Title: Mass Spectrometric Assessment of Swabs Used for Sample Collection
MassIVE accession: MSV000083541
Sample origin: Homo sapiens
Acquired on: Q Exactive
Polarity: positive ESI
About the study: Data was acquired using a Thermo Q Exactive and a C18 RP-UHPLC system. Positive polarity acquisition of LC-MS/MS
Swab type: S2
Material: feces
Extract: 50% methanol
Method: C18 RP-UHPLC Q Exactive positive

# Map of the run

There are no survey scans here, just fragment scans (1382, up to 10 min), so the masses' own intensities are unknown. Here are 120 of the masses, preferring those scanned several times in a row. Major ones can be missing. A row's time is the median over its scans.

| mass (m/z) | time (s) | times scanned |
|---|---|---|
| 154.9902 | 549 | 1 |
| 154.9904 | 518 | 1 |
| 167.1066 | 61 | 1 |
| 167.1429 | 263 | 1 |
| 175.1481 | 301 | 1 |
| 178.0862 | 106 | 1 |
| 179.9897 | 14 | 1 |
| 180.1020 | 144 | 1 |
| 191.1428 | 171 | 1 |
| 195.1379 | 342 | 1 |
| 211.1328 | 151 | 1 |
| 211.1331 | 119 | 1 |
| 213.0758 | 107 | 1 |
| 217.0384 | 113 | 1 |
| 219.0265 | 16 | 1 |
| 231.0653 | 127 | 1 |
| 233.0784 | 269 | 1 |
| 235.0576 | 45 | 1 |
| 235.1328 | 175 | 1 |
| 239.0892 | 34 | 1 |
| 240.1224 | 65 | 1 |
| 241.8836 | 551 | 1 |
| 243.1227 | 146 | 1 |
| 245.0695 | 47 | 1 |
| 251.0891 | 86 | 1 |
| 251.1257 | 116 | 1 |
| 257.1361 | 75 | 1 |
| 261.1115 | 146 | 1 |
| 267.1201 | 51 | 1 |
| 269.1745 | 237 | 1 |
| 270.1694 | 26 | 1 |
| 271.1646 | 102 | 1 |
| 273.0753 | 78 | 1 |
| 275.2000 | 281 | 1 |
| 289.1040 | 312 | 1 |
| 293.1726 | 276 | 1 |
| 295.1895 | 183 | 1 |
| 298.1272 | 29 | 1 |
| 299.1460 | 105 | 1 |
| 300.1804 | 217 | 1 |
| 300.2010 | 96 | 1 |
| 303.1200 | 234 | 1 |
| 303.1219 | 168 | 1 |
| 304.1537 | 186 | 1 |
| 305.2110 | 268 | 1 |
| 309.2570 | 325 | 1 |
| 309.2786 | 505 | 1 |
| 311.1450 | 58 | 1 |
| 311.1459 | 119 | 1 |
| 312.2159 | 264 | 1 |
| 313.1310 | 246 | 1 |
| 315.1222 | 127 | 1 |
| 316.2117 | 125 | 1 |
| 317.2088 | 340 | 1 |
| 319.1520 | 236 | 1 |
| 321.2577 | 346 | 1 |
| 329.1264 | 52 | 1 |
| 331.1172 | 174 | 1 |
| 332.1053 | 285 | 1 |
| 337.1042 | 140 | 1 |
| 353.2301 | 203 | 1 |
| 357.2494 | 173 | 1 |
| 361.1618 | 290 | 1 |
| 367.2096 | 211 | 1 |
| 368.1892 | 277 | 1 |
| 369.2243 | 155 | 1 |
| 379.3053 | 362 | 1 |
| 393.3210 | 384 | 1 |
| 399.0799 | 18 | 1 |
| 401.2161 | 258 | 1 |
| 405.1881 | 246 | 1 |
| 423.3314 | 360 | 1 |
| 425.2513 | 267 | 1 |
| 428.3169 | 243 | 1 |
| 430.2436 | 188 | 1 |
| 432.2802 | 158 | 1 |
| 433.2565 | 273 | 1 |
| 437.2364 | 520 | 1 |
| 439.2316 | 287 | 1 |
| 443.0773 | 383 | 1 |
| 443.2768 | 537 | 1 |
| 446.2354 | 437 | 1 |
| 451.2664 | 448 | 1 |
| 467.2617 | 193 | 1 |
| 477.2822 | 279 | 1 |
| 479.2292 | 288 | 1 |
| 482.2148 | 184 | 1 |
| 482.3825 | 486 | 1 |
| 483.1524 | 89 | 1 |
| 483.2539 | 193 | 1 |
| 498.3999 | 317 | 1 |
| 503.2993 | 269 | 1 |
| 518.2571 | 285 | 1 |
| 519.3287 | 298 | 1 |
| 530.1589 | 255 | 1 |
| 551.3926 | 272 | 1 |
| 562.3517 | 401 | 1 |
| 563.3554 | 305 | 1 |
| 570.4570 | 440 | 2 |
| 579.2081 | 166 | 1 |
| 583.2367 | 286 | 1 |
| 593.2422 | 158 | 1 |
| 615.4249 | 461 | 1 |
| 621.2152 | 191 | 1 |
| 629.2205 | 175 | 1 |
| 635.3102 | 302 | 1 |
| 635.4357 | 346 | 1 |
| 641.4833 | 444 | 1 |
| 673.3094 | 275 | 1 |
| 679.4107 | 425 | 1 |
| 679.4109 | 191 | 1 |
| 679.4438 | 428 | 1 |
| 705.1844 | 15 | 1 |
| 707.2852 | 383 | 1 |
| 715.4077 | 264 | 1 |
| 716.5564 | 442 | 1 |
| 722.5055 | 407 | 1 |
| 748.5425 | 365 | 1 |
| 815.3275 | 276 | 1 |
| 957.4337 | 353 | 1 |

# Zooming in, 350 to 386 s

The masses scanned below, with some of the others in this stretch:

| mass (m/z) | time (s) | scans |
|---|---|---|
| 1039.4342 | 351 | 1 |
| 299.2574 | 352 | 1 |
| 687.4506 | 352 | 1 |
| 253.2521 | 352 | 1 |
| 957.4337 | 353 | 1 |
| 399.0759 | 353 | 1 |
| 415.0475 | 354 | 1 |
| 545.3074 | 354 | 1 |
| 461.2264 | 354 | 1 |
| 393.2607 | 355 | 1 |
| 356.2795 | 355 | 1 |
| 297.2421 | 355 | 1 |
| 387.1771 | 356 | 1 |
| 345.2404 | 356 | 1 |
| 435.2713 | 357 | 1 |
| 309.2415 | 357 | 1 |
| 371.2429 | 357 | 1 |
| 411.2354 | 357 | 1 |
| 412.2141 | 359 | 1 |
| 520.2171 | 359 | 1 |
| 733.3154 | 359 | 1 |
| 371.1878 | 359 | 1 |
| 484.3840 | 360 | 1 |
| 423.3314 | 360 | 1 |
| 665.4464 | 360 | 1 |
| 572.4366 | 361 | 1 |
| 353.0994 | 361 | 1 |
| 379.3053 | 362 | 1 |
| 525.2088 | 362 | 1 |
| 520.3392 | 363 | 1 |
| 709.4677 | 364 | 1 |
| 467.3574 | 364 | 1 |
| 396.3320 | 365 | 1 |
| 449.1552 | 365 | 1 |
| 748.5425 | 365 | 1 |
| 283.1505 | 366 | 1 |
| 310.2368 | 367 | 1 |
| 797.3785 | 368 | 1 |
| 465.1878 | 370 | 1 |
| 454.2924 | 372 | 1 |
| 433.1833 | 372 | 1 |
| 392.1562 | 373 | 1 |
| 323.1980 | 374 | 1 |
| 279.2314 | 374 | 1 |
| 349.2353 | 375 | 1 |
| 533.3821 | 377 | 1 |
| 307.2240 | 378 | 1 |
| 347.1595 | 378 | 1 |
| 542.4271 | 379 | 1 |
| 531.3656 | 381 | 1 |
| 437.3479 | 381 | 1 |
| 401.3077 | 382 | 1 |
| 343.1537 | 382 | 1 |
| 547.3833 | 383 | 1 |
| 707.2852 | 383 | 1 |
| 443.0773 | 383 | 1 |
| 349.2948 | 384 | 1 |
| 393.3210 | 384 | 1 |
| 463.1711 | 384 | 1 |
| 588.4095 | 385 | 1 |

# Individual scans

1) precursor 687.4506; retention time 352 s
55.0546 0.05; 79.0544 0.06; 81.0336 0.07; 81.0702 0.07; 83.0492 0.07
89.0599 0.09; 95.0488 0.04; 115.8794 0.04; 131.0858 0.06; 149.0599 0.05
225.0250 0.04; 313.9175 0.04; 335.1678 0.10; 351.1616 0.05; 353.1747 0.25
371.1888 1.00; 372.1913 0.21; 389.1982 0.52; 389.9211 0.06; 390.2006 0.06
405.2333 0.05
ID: Candidate ion formulas, none certain: C37H67O9S+ 0.10. Small ions: 131.0858 C10H11+, 89.0599 C4H9O2+, 83.0492 C5H7O+, 81.0702 C6H9+, 81.0336 C5H5O+, 79.0544 C6H7+.

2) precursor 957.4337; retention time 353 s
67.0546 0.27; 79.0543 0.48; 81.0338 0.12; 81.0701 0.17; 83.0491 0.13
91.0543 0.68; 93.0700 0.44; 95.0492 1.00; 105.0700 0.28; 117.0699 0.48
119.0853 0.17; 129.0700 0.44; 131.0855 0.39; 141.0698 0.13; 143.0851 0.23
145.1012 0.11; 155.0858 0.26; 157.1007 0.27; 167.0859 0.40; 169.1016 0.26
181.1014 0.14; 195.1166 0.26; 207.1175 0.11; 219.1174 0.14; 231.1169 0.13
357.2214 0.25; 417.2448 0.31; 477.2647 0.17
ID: Small ions: 169.1016 C13H13+, 157.1007 C12H13+, 155.0858 C12H11+, 145.1012 C11H13+, 143.0851 C11H11+, 141.0698 C11H9+, 131.0855 C10H11+, 129.0700 C10H9+, 119.0853 C9H11+, 117.0699 C9H9+, 105.0700 C8H9+, 95.0492 C6H7O+, 93.0700 C7H9+, 91.0543 C7H7+, 83.0491 C5H7O+, 81.0701 C6H9+, 81.0338 C5H5O+, 79.0543 C6H7+, 67.0546 C5H7+.

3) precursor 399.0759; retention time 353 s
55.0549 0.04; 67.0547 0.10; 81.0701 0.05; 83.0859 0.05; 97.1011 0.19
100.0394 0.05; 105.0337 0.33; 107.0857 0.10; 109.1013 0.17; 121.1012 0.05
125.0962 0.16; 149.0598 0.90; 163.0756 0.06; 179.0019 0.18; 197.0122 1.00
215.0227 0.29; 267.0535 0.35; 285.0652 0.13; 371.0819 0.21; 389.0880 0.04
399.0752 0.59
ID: Candidate ion formulas, none certain: C18H15N4O5S+ 0.13. Precursor loses CO to 371.0819. Small ions: 125.0962 C8H13O+, 121.1012 C9H13+, 109.1013 C8H13+, 107.0857 C8H11+, 97.1011 C7H13+, 81.0701 C6H9+, 67.0547 C5H7+.

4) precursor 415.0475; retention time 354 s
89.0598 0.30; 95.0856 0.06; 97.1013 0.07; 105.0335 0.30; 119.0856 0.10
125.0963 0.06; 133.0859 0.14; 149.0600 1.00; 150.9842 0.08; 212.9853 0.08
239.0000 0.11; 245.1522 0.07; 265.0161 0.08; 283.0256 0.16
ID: Small ions: 133.0859 C6H13O3+, 125.0963 C8H13O+, 119.0856 C9H11+, 97.1013 C7H13+, 95.0856 C7H11+, 89.0598 C4H9O2+.

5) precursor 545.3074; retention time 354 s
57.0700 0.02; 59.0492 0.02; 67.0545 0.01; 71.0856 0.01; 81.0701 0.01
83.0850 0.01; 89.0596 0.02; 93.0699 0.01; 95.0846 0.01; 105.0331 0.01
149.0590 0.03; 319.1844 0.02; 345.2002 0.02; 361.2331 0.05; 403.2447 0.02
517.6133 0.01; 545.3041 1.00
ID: Small ions: 93.0699 C7H9+, 89.0596 C4H9O2+, 83.0850 C6H11+, 81.0701 C6H9+, 71.0856 C5H11+, 67.0545 C5H7+, 59.0492 C3H7O+, 57.0700 C4H9+.

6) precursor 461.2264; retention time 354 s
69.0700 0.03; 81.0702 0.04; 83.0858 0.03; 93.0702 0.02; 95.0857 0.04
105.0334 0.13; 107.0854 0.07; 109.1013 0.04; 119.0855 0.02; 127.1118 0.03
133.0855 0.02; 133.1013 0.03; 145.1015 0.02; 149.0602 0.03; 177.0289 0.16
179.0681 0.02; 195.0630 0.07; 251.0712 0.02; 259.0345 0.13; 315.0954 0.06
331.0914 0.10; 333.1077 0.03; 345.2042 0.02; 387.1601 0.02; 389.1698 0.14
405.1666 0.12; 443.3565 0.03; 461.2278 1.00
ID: Best ion formula, uncertain: C20H39NaO8P+. Another ion of the same compound would help confirm this. (p = 0.59).
Assigned peaks:
  461.2278 = C20H39NaO8P+ precursor
  405.1666 = C16H31NaO8P+ (loss of C4H8)
  389.1698 = C16H31NaO7P+ (loss of C4H8O)
  333.1077 = C12H23NaO7P+
  331.0914 = C12H21NaO7P+
  259.0345 = C8H13NaO6P+
  195.0630 = C8H12NaO4+
  179.0681 = C8H12NaO3+
  177.0289 = C4H11NaO4P+
  149.0602 = C9H9O2+
  145.1015 = C11H13+
  133.1013 = C10H13+
  133.0855 = C6H13O3+
  127.1118 = C8H15O+
  119.0855 = C9H11+
  109.1013 = C8H13+
  107.0854 = C8H11+
  105.0334 = C7H5O+
  95.0857 = C7H11+
  93.0702 = C7H9+
  83.0858 = C6H11+
  81.0702 = C6H9+
  69.0700 = C5H9+

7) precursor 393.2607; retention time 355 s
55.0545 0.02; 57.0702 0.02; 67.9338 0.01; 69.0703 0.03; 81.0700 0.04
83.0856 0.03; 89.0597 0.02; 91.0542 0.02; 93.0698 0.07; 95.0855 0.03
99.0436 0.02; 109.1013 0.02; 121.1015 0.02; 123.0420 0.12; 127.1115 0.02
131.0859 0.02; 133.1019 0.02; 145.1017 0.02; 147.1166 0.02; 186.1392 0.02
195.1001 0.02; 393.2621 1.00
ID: Best ion formula, uncertain: C21H38NaO5+. (p = 0.61).
Assigned peaks:
  393.2621 = C21H38NaO5+ precursor
  195.1001 = C9H16NaO3+
  147.1166 = C11H15+
  145.1017 = C11H13+
  133.1019 = C10H13+
  131.0859 = C10H11+
  127.1115 = C8H15O+
  123.0420 = C5H8NaO2+
  121.1015 = C9H13+
  109.1013 = C8H13+
  99.0436 = C5H7O2+
  95.0855 = C7H11+
  93.0698 = C7H9+
  91.0542 = C7H7+
  83.0856 = C6H11+
  81.0700 = C6H9+
  69.0703 = C5H9+
  57.0702 = C4H9+
  55.0545 = C4H7+

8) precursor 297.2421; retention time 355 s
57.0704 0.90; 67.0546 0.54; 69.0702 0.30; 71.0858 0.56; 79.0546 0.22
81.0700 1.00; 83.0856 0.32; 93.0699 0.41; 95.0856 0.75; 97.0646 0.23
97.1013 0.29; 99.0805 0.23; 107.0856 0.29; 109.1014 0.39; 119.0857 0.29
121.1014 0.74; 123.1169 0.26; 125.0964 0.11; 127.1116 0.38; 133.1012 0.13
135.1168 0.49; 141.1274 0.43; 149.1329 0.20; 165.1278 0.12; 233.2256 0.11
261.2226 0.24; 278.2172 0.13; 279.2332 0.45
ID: A weak lead: FA 18:1;O2, C18H34O4, [M+H-H2O]+. (p = 0.53).
Assigned peaks:
  279.2332 = C18H31O2+ (loss of H2O)
  261.2226 = C18H29O+ (loss of 2 H2O)
  233.2256 = C17H29+ (loss of CH2O2 + H2O)
  165.1278 = C11H17O+
  149.1329 = C11H17+
  141.1274 = C9H17O+
  135.1168 = C10H15+
  133.1012 = C10H13+
  127.1116 = C8H15O+
  125.0964 = C8H13O+
  123.1169 = C9H15+
  121.1014 = C9H13+
  119.0857 = C9H11+
  109.1014 = C8H13+
  107.0856 = C8H11+
  99.0805 = C6H11O+
  97.1013 = C7H13+
  97.0646 = C6H9O+
  95.0856 = C7H11+
  93.0699 = C7H9+
  83.0856 = C6H11+
  81.0700 = C6H9+
  79.0546 = C6H7+
  71.0858 = C5H11+
  69.0702 = C5H9+
  67.0546 = C5H7+
  57.0704 = C4H9+

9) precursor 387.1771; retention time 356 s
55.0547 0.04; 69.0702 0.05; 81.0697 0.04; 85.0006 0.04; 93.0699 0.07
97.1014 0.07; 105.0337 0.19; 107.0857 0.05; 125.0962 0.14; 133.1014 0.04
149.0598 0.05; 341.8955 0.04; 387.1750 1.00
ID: Candidate ion formulas, none certain: C20H28NaO6+ 0.25; C17H27N2O8+ 0.09. Small ions: 133.1014 C10H13+, 125.0962 C8H13O+, 107.0857 C8H11+, 97.1014 C7H13+, 93.0699 C7H9+, 81.0697 C6H9+, 69.0702 C5H9+, 55.0547 C4H7+.

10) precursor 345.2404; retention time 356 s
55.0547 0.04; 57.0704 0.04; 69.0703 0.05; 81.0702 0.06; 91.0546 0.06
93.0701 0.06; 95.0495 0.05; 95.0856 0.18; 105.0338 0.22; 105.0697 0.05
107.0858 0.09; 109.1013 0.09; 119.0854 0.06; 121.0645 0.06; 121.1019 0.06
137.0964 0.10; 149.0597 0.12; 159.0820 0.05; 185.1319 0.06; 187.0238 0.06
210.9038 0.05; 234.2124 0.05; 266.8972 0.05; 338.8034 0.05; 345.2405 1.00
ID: Candidate ion formulas, none certain: C20H34NaO3+ 0.19. Small ions: 137.0964 C9H13O+, 121.1019 C9H13+, 119.0854 C9H11+, 109.1013 C8H13+, 107.0858 C8H11+, 105.0697 C8H9+, 95.0856 C7H11+, 95.0495 C6H7O+, 93.0701 C7H9+, 91.0546 C7H7+, 81.0702 C6H9+, 69.0703 C5H9+, 57.0704 C4H9+, 55.0547 C4H7+.

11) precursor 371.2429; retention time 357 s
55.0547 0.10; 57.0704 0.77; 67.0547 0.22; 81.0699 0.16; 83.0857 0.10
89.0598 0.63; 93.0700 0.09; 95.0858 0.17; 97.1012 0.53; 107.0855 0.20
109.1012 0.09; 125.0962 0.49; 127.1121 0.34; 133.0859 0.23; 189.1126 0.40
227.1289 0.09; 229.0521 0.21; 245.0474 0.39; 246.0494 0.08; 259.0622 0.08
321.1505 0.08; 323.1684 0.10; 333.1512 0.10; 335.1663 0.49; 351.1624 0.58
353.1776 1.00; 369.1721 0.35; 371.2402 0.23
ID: Best ion formula, uncertain: C20H35O6+. (p = 0.50).
Ranked candidates for C20H34O6 [M+H]+:
  dioctanoyl butanedioate, CCCCCCCC(=O)OC(=O)CCC(=O)OC(=O)CCCCCCC 0.26
  none of these 0.74
Assigned peaks:
  371.2402 = C20H35O6+ precursor
  227.1289 = C12H19O4+
  189.1126 = C9H17O4+
  133.0859 = C6H13O3+
  127.1121 = C8H15O+
  125.0962 = C8H13O+
  109.1012 = C8H13+
  107.0855 = C8H11+
  97.1012 = C7H13+
  95.0858 = C7H11+
  93.0700 = C7H9+
  89.0598 = C4H9O2+
  83.0857 = C6H11+
  81.0699 = C6H9+
  67.0547 = C5H7+
  57.0704 = C4H9+
  55.0547 = C4H7+

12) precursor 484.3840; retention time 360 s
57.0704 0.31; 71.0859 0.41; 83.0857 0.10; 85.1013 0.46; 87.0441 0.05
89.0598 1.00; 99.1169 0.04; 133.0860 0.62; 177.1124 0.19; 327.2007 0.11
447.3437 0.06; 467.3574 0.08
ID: [M+NH4]+ of C24H50O8; a weak lead is CCCCCCCCCCOCCOCCOCCOCCOCCOCCOCCO or something close to it. (p = 0.68).
Assigned peaks:
  467.3574 = C24H51O8+ (loss of NH3)
  327.2007 = C14H31O8+
  177.1124 = C8H17O4+
  133.0860 = C6H13O3+
  99.1169 = C7H15+
  89.0598 = C4H9O2+
  87.0441 = C4H7O2+
  85.1013 = C6H13+
  83.0857 = C6H11+
  71.0859 = C5H11+
  57.0704 = C4H9+

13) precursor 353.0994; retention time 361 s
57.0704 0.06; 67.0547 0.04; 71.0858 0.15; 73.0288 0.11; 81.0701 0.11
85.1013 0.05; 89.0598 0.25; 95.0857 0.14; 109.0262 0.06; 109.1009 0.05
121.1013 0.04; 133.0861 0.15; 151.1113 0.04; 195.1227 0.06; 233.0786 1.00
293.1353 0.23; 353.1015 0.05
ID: Best ion formula, uncertain: C18H18NaO6+. (p = 0.59).
Assigned peaks:
  353.1015 = C18H18NaO6+ precursor
  233.0786 = C11H14NaO4+
  151.1113 = C10H15O+
  133.0861 = C6H13O3+
  121.1013 = C9H13+
  109.1009 = C8H13+
  109.0262 = C4H6NaO2+
  95.0857 = C7H11+
  89.0598 = C4H9O2+
  85.1013 = C6H13+
  81.0701 = C6H9+
  73.0288 = C3H5O2+
  71.0858 = C5H11+
  67.0547 = C5H7+
  57.0704 = C4H9+

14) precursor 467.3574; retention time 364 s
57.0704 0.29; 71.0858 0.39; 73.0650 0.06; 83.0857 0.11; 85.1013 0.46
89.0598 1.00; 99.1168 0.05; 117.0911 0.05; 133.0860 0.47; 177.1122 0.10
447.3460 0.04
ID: Appears at about the same time as scan 12, and the two masses fit one molecule, C24H50O8, as [M+NH4]+ there and [M+H]+ here. [M+H]+ of C24H50O8; a weak lead is CCCCCCCCCCOCCOCCOCCOCCOCCOCCOCCO or something close to it. (p = 0.56).
Assigned peaks:
  177.1122 = C8H17O4+
  133.0860 = C6H13O3+
  117.0911 = C6H13O2+
  99.1168 = C7H15+
  89.0598 = C4H9O2+
  85.1013 = C6H13+
  83.0857 = C6H11+
  73.0650 = C4H9O+
  71.0858 = C5H11+
  57.0704 = C4H9+

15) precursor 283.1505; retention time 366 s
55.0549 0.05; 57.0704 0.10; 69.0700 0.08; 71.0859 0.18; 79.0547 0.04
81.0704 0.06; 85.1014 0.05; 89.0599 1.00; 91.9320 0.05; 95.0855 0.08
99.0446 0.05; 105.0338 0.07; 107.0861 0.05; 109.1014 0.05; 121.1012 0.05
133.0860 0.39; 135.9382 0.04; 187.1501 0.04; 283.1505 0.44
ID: Small ions: 133.0860 C6H13O3+, 109.1014 C8H13+, 107.0861 C8H11+, 99.0446 C5H7O2+, 95.0855 C7H11+, 89.0599 C4H9O2+, 81.0704 C6H9+, 71.0859 C5H11+, 69.0700 C5H9+, 57.0704 C4H9+.

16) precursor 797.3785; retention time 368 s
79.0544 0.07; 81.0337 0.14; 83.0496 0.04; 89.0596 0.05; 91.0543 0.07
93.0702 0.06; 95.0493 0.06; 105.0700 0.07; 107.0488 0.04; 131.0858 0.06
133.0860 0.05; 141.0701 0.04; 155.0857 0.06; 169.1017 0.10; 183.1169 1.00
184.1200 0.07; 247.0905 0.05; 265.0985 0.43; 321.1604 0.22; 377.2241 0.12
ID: Small ions: 169.1017 C13H13+, 155.0857 C12H11+, 131.0858 C10H11+, 105.0700 C8H9+, 95.0493 C6H7O+, 93.0702 C7H9+, 91.0543 C7H7+, 81.0337 C5H5O+, 79.0544 C6H7+.

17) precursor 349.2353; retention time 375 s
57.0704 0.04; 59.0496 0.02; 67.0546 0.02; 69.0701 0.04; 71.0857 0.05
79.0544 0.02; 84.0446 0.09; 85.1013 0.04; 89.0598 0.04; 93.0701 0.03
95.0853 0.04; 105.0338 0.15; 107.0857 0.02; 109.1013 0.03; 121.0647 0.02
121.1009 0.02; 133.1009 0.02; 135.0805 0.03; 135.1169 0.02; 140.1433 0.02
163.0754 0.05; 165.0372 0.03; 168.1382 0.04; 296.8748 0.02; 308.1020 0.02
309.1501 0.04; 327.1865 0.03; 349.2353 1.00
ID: Small ions: 168.1382 C10H18NO+, 140.1433 C9H18N+, 135.1169 C10H15+, 135.0805 C9H11O+, 133.1009 C10H13+, 121.1009 C9H13+, 121.0647 C8H9O+, 109.1013 C8H13+, 107.0857 C8H11+, 95.0853 C7H11+, 93.0701 C7H9+, 89.0598 C4H9O2+, 85.1013 C6H13+, 84.0446 C4H6NO+, 79.0544 C6H7+, 71.0857 C5H11+, 69.0701 C5H9+, 67.0546 C5H7+, 59.0496 C3H7O+, 57.0704 C4H9+.

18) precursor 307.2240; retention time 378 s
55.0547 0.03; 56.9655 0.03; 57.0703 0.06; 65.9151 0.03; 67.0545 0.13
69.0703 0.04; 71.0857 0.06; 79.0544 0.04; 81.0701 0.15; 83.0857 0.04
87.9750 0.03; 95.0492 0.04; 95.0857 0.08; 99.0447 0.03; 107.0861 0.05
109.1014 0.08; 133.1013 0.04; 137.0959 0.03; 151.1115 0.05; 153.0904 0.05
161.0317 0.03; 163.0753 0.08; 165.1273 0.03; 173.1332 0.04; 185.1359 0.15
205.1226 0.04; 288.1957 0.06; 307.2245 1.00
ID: Best ion formula, uncertain: C17H32NaO3+. Another ion of the same compound would help confirm this. (p = 0.73).
Assigned peaks:
  307.2245 = C17H32NaO3+ precursor
  165.1273 = C11H17O+
  153.0904 = C9H13O2+
  151.1115 = C10H15O+
  137.0959 = C9H13O+
  133.1013 = C10H13+
  109.1014 = C8H13+
  107.0861 = C8H11+
  99.0447 = C5H7O2+
  95.0857 = C7H11+
  95.0492 = C6H7O+
  83.0857 = C6H11+
  81.0701 = C6H9+
  79.0544 = C6H7+
  71.0857 = C5H11+
  69.0703 = C5H9+
  67.0545 = C5H7+
  57.0703 = C4H9+
  55.0547 = C4H7+

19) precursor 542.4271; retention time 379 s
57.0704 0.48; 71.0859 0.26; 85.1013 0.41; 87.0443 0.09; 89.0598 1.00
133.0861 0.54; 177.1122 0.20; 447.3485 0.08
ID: [M+NH4]+ of C27H56O9; a weak lead is CCCCCCCCCCCOCCOCCOCCOCCOCCOCCOCCOCCO or something close to it. (p = 0.59). Class: Organooxygen compounds.
Assigned peaks:
  177.1122 = C8H17O4+
  133.0861 = C6H13O3+
  89.0598 = C4H9O2+
  87.0443 = C4H7O2+
  85.1013 = C6H13+
  71.0859 = C5H11+
  57.0704 = C4H9+

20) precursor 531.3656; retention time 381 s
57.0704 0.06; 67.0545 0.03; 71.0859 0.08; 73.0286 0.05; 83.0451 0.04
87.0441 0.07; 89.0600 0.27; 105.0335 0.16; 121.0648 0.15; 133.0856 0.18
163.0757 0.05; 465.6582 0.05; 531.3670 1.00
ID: Best ion formula, uncertain: C30H52NaO6+. (p = 0.68).
Assigned peaks:
  531.3670 = C30H52NaO6+ precursor
  163.0757 = C10H11O2+
  121.0648 = C8H9O+
  105.0335 = C7H5O+
  87.0441 = C4H7O2+
  73.0286 = C3H5O2+
  71.0859 = C5H11+
  67.0545 = C5H7+
  57.0704 = C4H9+

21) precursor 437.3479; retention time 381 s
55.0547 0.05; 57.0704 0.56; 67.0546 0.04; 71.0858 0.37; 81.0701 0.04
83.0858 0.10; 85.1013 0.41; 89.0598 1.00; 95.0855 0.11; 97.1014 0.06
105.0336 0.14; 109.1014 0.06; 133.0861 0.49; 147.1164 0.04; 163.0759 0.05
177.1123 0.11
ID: [M+H]+ of C23H48O7; a weak lead is CCCCCCCCCCCOCCOCCOCCOCCOCCOCCO or something close to it. (p = 0.58).
Assigned peaks:
  177.1123 = C8H17O4+
  163.0759 = C10H11O2+
  147.1164 = C11H15+
  133.0861 = C6H13O3+
  109.1014 = C8H13+
  105.0336 = C7H5O+
  97.1014 = C7H13+
  95.0855 = C7H11+
  89.0598 = C4H9O2+
  85.1013 = C6H13+
  83.0858 = C6H11+
  81.0701 = C6H9+
  71.0858 = C5H11+
  67.0546 = C5H7+
  57.0704 = C4H9+
  55.0547 = C4H7+

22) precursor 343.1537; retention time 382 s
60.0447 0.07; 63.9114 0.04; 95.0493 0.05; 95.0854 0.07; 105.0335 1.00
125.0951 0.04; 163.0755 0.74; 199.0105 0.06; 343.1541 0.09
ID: [M+H]+ of C20H22O5; probably Di(propylene glycol) dibenzoate, CC(COCC(C)OC(=O)c1ccccc1)OC(=O)c1ccccc1 or a near isomer. (p = 0.81).
Ranked candidates for C20H22O5 [M+H]+:
  Di(propylene glycol) dibenzoate, CC(COCC(C)OC(=O)c1ccccc1)OC(=O)c1ccccc1 0.29
  2-(2-benzoyloxypropoxy)propyl benzoate, CC(COC(=O)c1ccccc1)OCC(C)OC(=O)c1ccccc1 0.11
  3-(3-benzoyloxypropoxy)propyl benzoate, O=C(OCCCOCCCOC(=O)c1ccccc1)c1ccccc1 0.10
  2-(1-benzoyloxypropan-2-yloxy)propyl benzoate, CC(COC(=O)c1ccccc1)OC(C)COC(=O)c1ccccc1 0.09
  none of these 0.41
Assigned peaks:
  343.1541 = C20H23O5+ precursor
  163.0755 = C10H11O2+
  105.0335 = C7H5O+
  95.0854 = C7H11+
  95.0493 = C6H7O+

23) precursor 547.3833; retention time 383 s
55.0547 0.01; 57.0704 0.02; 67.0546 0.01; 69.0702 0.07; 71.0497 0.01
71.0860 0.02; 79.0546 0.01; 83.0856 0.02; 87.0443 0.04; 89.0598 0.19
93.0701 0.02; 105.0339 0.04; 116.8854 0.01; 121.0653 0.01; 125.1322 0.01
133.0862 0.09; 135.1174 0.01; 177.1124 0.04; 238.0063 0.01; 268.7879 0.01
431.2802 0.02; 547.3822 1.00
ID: Comes out with scan 19, and together they fit one molecule, C27H56O9, as [M+NH4]+ there and [M+Na]+ here. That would make the ion C27H56NaO9+.
Assigned peaks:
  547.3822 = C27H56NaO9+ precursor
  177.1124 = C8H17O4+
  135.1174 = C10H15+
  133.0862 = C6H13O3+
  125.1322 = C9H17+
  121.0653 = C8H9O+
  105.0339 = C7H5O+
  93.0701 = C7H9+
  89.0598 = C4H9O2+
  87.0443 = C4H7O2+
  83.0856 = C6H11+
  79.0546 = C6H7+
  71.0860 = C5H11+
  71.0497 = C4H7O+
  69.0702 = C5H9+
  67.0546 = C5H7+
  57.0704 = C4H9+
  55.0547 = C4H7+

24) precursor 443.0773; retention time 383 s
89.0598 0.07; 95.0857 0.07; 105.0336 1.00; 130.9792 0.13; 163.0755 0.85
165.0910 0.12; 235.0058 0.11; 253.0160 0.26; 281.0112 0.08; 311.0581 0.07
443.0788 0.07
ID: Small ions: 95.0857 C7H11+, 89.0598 C4H9O2+.

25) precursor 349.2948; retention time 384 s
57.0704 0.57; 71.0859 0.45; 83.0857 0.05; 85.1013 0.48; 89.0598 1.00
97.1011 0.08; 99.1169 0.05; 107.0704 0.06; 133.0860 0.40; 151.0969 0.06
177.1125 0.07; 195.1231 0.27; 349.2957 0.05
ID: [M+H]+ of C19H40O5; probably 2-[2-[2-(2-undecoxyethoxy)ethoxy]ethoxy]ethanol, CCCCCCCCCCCOCCOCCOCCOCCO or a near isomer. (p = 0.72).
Assigned peaks:
  349.2957 = C19H41O5+ precursor
  195.1231 = C8H19O5+
  151.0969 = C6H15O4+
  107.0704 = C4H11O3+
  99.1169 = C7H15+
  97.1011 = C7H13+
  85.1013 = C6H13+
  83.0857 = C6H11+
  71.0859 = C5H11+
  57.0704 = C4H9+

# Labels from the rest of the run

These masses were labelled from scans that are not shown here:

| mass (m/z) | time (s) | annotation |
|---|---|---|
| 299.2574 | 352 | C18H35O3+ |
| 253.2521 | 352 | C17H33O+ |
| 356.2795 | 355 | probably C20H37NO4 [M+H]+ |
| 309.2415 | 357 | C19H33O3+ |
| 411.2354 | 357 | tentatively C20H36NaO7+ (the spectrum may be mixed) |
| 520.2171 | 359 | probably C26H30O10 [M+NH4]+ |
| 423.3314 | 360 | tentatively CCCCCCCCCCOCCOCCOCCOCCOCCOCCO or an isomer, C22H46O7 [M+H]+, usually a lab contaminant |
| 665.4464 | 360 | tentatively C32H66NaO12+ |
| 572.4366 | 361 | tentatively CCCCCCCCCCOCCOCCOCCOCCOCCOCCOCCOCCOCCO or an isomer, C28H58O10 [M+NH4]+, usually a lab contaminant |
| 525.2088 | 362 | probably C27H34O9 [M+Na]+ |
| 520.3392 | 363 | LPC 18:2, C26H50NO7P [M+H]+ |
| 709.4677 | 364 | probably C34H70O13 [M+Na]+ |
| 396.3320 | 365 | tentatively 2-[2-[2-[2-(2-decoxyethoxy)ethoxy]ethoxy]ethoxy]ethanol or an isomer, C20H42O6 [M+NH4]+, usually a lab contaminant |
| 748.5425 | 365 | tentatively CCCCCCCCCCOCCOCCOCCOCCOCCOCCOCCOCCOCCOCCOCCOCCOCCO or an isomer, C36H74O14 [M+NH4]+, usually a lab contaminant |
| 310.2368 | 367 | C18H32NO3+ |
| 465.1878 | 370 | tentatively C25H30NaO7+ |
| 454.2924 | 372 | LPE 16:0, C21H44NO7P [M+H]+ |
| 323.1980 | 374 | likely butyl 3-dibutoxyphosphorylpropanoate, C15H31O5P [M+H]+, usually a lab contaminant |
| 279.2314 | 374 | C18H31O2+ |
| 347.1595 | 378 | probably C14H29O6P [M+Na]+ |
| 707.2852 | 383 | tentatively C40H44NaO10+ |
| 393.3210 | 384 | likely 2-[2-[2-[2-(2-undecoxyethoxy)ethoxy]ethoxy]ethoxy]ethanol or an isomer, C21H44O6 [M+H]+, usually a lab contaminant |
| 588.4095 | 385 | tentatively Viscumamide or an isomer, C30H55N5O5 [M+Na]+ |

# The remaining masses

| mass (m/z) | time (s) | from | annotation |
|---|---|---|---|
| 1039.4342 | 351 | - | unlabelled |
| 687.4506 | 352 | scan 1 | unlabelled |
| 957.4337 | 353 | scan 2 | unlabelled |
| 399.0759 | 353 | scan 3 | unlabelled |
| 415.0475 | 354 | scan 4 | unlabelled |
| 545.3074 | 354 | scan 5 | unlabelled |
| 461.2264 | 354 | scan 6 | tentatively C20H39NaO8P+ |
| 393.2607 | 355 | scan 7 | tentatively C21H38NaO5+ |
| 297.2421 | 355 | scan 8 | tentatively FA 18:1;O2, C18H34O4 [M+H-H2O]+ |
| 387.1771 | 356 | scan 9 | unlabelled |
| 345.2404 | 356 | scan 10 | unlabelled |
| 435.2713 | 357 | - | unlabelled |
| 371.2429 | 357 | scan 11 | tentatively C20H35O6+ |
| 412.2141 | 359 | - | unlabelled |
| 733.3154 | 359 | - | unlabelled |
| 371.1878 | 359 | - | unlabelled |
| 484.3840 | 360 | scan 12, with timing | probably [M+NH4]+ of the molecule that gives 467.3574 (tentatively CCCCCCCCCCOCCOCCOCCOCCOCCOCCOCCO or an isomer), usually a lab contaminant |
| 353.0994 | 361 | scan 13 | tentatively C18H18NaO6+ |
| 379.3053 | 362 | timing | probably [M+H]+ of the molecule that gives 396.3320 (C20H42O6), usually a lab contaminant |
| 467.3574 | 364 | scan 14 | tentatively CCCCCCCCCCOCCOCCOCCOCCOCCOCCOCCO or an isomer, C24H50O8 [M+H]+, usually a lab contaminant |
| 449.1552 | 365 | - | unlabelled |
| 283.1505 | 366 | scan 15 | unlabelled |
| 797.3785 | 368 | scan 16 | unlabelled |
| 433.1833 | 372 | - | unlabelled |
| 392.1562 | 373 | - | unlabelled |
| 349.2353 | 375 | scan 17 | unlabelled |
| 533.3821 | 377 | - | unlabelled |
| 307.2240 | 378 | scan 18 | tentatively C17H32NaO3+ |
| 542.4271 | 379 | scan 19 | tentatively CCCCCCCCCCCOCCOCCOCCOCCOCCOCCOCCOCCO or an isomer, C27H56O9 [M+NH4]+, usually a lab contaminant |
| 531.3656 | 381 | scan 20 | tentatively C30H52NaO6+ |
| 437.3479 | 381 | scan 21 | tentatively CCCCCCCCCCCOCCOCCOCCOCCOCCOCCO or an isomer, C23H48O7 [M+H]+, usually a lab contaminant |
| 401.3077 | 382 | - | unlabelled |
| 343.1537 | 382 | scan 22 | likely Di(propylene glycol) dibenzoate or an isomer, C20H22O5 [M+H]+, usually a lab contaminant |
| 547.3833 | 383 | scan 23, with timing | probably [M+Na]+ of the molecule that gives 542.4271 (tentatively CCCCCCCCCCCOCCOCCOCCOCCOCCOCCOCCOCCO or an isomer), usually a lab contaminant |
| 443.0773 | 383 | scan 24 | unlabelled |
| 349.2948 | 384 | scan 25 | likely 2-[2-[2-(2-undecoxyethoxy)ethoxy]ethoxy]ethanol or an isomer, C19H40O5 [M+H]+, usually a lab contaminant |
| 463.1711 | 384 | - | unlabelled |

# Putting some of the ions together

- At 364 s, 2 masses probably come from one molecule, tentatively CCCCCCCCCCOCCOCCOCCOCCOCCOCCOCCO or an isomer (C24H50O8), usually a lab contaminant: 467.3574 [M+H]+ and 484.3840 [M+NH4]+.
- At 365 s, 2 masses probably come from one molecule, tentatively 2-[2-[2-[2-(2-decoxyethoxy)ethoxy]ethoxy]ethoxy]ethanol or an isomer (C20H42O6), usually a lab contaminant: 396.3320 [M+NH4]+ and 379.3053 [M+H]+.
- At 379 s, 2 masses probably come from one molecule, tentatively CCCCCCCCCCCOCCOCCOCCOCCOCCOCCOCCOCCO or an isomer (C27H56O9), usually a lab contaminant: 542.4271 [M+NH4]+ and 547.3833 [M+Na]+.